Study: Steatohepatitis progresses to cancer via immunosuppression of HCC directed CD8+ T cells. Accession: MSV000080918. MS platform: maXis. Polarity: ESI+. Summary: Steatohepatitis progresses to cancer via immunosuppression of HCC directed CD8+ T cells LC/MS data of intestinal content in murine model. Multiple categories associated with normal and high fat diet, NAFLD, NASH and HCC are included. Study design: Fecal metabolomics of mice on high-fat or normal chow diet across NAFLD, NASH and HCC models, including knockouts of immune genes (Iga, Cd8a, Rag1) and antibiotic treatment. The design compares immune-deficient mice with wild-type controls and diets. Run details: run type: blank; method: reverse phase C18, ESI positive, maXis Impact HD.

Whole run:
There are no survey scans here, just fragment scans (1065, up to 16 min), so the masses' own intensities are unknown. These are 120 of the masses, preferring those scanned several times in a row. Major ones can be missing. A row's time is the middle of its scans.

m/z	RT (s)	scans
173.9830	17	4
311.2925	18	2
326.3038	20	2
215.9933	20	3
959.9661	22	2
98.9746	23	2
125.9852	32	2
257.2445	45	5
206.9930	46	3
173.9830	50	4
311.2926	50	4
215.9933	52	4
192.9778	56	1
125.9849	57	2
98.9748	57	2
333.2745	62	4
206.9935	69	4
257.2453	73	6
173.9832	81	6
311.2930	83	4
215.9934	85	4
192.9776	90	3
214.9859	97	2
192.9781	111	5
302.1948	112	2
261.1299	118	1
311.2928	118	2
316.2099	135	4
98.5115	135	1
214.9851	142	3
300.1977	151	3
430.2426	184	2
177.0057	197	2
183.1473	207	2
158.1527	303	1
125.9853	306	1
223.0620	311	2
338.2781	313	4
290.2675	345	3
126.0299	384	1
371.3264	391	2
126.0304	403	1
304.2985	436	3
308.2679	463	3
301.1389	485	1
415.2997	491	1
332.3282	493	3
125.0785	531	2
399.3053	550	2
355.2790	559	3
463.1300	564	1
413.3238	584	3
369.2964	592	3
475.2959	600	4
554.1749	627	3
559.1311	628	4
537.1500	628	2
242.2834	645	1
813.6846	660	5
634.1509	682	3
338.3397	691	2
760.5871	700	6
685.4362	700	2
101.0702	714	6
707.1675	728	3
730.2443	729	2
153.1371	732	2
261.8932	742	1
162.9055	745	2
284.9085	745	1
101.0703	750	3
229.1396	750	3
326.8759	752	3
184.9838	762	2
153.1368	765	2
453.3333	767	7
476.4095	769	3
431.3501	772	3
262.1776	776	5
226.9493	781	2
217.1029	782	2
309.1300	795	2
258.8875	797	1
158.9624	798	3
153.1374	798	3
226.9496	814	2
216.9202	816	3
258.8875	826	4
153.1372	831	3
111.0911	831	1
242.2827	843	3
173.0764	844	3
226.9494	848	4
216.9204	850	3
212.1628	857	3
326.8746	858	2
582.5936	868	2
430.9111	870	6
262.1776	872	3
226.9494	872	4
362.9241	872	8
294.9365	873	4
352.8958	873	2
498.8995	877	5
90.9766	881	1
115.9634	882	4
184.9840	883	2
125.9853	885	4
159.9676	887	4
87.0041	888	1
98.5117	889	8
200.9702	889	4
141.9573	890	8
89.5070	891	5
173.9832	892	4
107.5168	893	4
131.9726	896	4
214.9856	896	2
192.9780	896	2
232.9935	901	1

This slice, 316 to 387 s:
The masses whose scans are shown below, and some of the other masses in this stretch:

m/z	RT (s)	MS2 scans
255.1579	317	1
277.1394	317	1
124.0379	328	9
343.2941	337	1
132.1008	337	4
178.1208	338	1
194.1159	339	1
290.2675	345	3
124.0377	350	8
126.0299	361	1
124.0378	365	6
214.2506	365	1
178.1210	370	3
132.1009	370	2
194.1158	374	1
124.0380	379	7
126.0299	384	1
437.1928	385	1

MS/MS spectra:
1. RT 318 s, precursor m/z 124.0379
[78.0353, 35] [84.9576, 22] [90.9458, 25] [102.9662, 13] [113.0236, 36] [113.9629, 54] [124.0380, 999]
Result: Ion formula C6H6NO2+; adduct and structure open. A better scan would help confirm this.

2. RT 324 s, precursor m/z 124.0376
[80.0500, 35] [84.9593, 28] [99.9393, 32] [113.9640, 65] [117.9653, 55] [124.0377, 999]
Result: Ion formula probably C4H7NNaO2+. A better scan would help confirm this.

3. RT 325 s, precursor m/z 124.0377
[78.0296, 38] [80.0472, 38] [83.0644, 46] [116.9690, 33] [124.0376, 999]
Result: Ion formula probably C4H7NNaO2+. A better scan would help confirm this.

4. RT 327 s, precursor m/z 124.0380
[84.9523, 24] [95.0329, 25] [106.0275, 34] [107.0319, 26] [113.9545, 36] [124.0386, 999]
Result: Ion formula C6H6NO2+; adduct and structure open. A better scan would help confirm this.

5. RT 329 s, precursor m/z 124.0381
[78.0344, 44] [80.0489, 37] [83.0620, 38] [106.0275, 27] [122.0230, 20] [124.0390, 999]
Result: Ion C6H6NO2+, likely [M+H]+ of C6H5NO2; structure open.
Peak assignments: 78.0344: C5H4N+ (loss of CH2O2) | 80.0489: C5H6N+ (loss of CO2) | 106.0275: C6H4NO+ (loss of H2O) | 124.0390: C6H6NO2+ precursor
Structure candidates for C6H5NO2 [M+H]+, most likely first: nicotinic acid, O=C(O)c1cccnc1 0.49 | Isonicotinic acid, O=C(O)c1ccncc1 0.05 | 2-hydroxy-4-iminocyclohexa-2,5-dien-1-one, N=C1C=CC(=O)C(O)=C1 0.05 | not listed 0.41

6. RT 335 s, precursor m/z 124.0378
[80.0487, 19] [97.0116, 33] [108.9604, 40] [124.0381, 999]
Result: Ion formula C6H6NO2+; adduct and structure open. A better scan would help confirm this.

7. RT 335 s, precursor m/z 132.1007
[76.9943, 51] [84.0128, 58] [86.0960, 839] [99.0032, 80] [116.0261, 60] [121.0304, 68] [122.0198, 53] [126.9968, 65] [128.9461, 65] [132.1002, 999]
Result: Neutral losses: CH2O2 to 86.0960. Tentative formulas, best first: C6H14NO2+, score 0.14. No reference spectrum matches.

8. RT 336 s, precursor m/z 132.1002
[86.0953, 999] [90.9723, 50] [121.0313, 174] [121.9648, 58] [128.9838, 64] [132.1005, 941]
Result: Neutral losses: CH2O2 to 86.0953. No formula scored well. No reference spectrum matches.

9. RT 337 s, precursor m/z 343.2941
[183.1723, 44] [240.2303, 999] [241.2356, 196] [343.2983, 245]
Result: Ion formula C19H39N2O3+; adduct and structure open. A better scan would help confirm this.
Peak assignments: 183.1723: C12H23O+ | 240.2303: C15H30NO+ | 343.2983: C19H39N2O3+ precursor

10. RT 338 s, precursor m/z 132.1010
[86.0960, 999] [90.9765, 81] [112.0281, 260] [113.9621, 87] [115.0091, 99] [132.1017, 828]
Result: Ion C6H14NO2+, likely [M+H]+ of C6H13NO2; structure open.
Peak assignments: 86.0960: C5H12N+ (loss of CH2O2) | 132.1017: C6H14NO2+ precursor

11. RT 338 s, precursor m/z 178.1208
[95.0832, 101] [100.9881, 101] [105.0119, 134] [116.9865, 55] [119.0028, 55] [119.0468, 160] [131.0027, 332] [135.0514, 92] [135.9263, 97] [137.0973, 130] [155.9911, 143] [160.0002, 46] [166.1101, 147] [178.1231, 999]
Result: Ion formula probably C11H16NO+. A better scan would help confirm this.

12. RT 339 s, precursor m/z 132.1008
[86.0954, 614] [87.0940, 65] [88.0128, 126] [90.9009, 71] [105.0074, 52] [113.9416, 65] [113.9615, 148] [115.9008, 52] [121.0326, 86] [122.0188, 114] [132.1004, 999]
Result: Ion formula C6H14NO2+; adduct and structure open. A better scan would help confirm this.

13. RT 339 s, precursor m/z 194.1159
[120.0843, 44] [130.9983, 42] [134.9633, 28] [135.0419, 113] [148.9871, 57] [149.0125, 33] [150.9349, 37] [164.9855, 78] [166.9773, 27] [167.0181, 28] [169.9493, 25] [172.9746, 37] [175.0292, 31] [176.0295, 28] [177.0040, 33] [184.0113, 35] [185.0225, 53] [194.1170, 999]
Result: Ion formula probably C11H16NO2+. A better scan would help confirm this.

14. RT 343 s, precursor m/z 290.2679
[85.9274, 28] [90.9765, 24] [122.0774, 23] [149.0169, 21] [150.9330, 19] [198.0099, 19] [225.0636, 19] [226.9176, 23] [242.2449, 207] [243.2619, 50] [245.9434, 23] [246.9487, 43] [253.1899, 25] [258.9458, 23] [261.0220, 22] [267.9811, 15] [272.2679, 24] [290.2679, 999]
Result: Ion formula probably C16H36NO3+. A better scan would help confirm this.

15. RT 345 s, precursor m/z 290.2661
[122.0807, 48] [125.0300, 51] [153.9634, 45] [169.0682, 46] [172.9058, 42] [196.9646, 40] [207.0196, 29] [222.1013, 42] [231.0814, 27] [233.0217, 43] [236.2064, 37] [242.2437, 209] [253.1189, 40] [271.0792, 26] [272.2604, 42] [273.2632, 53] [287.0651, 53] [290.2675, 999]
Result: Ion formula probably C16H36NO3+. A better scan would help confirm this.

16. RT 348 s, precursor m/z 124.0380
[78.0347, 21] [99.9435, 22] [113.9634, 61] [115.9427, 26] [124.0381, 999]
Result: Ion formula C6H6NO2+; adduct and structure open. A better scan would help confirm this.

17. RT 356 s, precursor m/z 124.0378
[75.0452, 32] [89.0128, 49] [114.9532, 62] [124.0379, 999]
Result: Ion formula probably C6H6NO2+. A better scan would help confirm this.

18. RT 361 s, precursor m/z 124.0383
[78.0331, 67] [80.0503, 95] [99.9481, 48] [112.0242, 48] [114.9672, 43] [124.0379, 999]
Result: Tentatively nicotinic acid, O=C(O)c1cccnc1 (C6H5NO2, [M+H]+).
Peak assignments: 78.0331: C5H4N+ (loss of CH2O2) | 80.0503: C5H6N+ (loss of CO2) | 124.0379: C6H6NO2+ precursor
Structure candidates for C6H5NO2 [M+H]+, most likely first: nicotinic acid, O=C(O)c1cccnc1 0.63 | Isonicotinic acid, O=C(O)c1ccncc1 0.06 | not listed 0.31

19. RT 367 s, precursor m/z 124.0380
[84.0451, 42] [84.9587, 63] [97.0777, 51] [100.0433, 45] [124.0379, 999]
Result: Ion formula probably C6H6NO2+. A better scan would help confirm this.

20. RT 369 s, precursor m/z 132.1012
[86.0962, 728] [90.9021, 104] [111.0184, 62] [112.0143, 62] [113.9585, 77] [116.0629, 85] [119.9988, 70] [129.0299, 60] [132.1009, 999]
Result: Ion C6H14NO2+, likely [M+H]+ of C6H13NO2; structure open.
Peak assignments: 86.0962: C5H12N+ (loss of CH2O2) | 132.1009: C6H14NO2+ precursor
Structure candidates for C6H13NO2 [M+H]+, most likely first: Isoleucine, CCC(C)C(N)C(=O)O 0.18 | Leucine, CC(C)CC(N)C(=O)O 0.04 | not listed 0.78

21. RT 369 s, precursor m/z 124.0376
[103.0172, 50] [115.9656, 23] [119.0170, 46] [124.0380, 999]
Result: Likely inorganic or metal-containing ion. A better scan would help confirm this.

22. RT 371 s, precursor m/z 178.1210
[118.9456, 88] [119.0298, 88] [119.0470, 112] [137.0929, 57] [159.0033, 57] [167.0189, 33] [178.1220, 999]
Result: Ion formula probably C11H16NO+. A better scan would help confirm this.

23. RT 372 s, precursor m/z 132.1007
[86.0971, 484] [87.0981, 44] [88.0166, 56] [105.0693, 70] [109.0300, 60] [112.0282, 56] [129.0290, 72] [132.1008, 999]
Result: Ion C6H14NO2+, likely [M+H]+ of C6H13NO2; structure open.
Peak assignments: 86.0971: C5H12N+ (loss of CH2O2) | 132.1008: C6H14NO2+ precursor
Structure candidates for C6H13NO2 [M+H]+, most likely first: Leucine, CC(C)CC(N)C(=O)O 0.34 | not listed 0.66

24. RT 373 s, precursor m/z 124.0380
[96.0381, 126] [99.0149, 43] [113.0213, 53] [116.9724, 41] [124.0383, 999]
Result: Ion formula probably C6H6NO2+. A better scan would help confirm this.

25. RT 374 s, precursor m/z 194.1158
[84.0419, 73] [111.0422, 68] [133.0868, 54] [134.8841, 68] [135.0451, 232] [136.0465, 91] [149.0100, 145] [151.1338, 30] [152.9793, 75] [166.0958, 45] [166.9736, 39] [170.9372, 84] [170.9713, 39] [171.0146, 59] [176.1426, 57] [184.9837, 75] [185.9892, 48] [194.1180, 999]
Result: Ion formula probably C11H16NO2+. A better scan would help confirm this.

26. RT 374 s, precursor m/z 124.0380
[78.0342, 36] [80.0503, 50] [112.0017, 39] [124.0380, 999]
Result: [M+H]+ of C6H5NO2, probably nicotinic acid, O=C(O)c1cccnc1. A better scan would help confirm this.
Peak assignments: 78.0342: C5H4N+ (loss of CH2O2) | 80.0503: C5H6N+ (loss of CO2) | 124.0380: C6H6NO2+ precursor
Structure candidates for C6H5NO2 [M+H]+, most likely first: nicotinic acid, O=C(O)c1cccnc1 0.80 | not listed 0.20

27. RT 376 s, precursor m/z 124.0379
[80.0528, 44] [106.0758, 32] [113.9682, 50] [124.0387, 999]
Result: Ion formula C6H6NO2+; adduct and structure open. A better scan would help confirm this.

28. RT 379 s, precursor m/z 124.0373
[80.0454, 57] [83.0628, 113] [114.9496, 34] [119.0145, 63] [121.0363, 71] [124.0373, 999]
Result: Likely inorganic or metal-containing ion. A better scan would help confirm this.

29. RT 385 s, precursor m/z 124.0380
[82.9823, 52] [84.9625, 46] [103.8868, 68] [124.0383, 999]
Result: Ion formula probably C6H6NO2+. A better scan would help confirm this.

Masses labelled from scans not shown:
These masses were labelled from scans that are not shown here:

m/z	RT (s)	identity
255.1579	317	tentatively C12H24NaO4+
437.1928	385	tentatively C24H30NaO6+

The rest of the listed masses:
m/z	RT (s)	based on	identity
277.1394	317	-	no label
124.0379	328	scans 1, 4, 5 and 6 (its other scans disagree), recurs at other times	probably C6H5NO2 [M+H]+ (perhaps background, or a peak's tail)
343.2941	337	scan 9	probably C19H39N2O3+
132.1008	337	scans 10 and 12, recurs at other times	probably C6H13NO2 [M+H]+ (perhaps background, or a peak's tail)
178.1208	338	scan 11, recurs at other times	tentatively C11H16NO+ (perhaps background, or a peak's tail)
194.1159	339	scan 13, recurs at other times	tentatively C11H16NO2+ (perhaps background, or a peak's tail)
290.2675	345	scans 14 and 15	tentatively C16H36NO3+
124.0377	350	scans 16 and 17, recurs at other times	probably C6H6NO2+ (perhaps background, or a peak's tail)
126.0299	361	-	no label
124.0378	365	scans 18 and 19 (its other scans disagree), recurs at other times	tentatively nicotinic acid, C6H5NO2 [M+H]+ (perhaps background, or a peak's tail)
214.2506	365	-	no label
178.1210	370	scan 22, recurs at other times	tentatively C11H16NO+ (perhaps background, or a peak's tail)
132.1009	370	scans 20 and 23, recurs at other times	probably C6H13NO2 [M+H]+ (perhaps background, or a peak's tail)
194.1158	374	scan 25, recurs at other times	tentatively C11H16NO2+ (perhaps background, or a peak's tail)
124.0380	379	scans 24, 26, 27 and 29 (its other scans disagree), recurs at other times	likely nicotinic acid, C6H5NO2 [M+H]+ (perhaps background, or a peak's tail)
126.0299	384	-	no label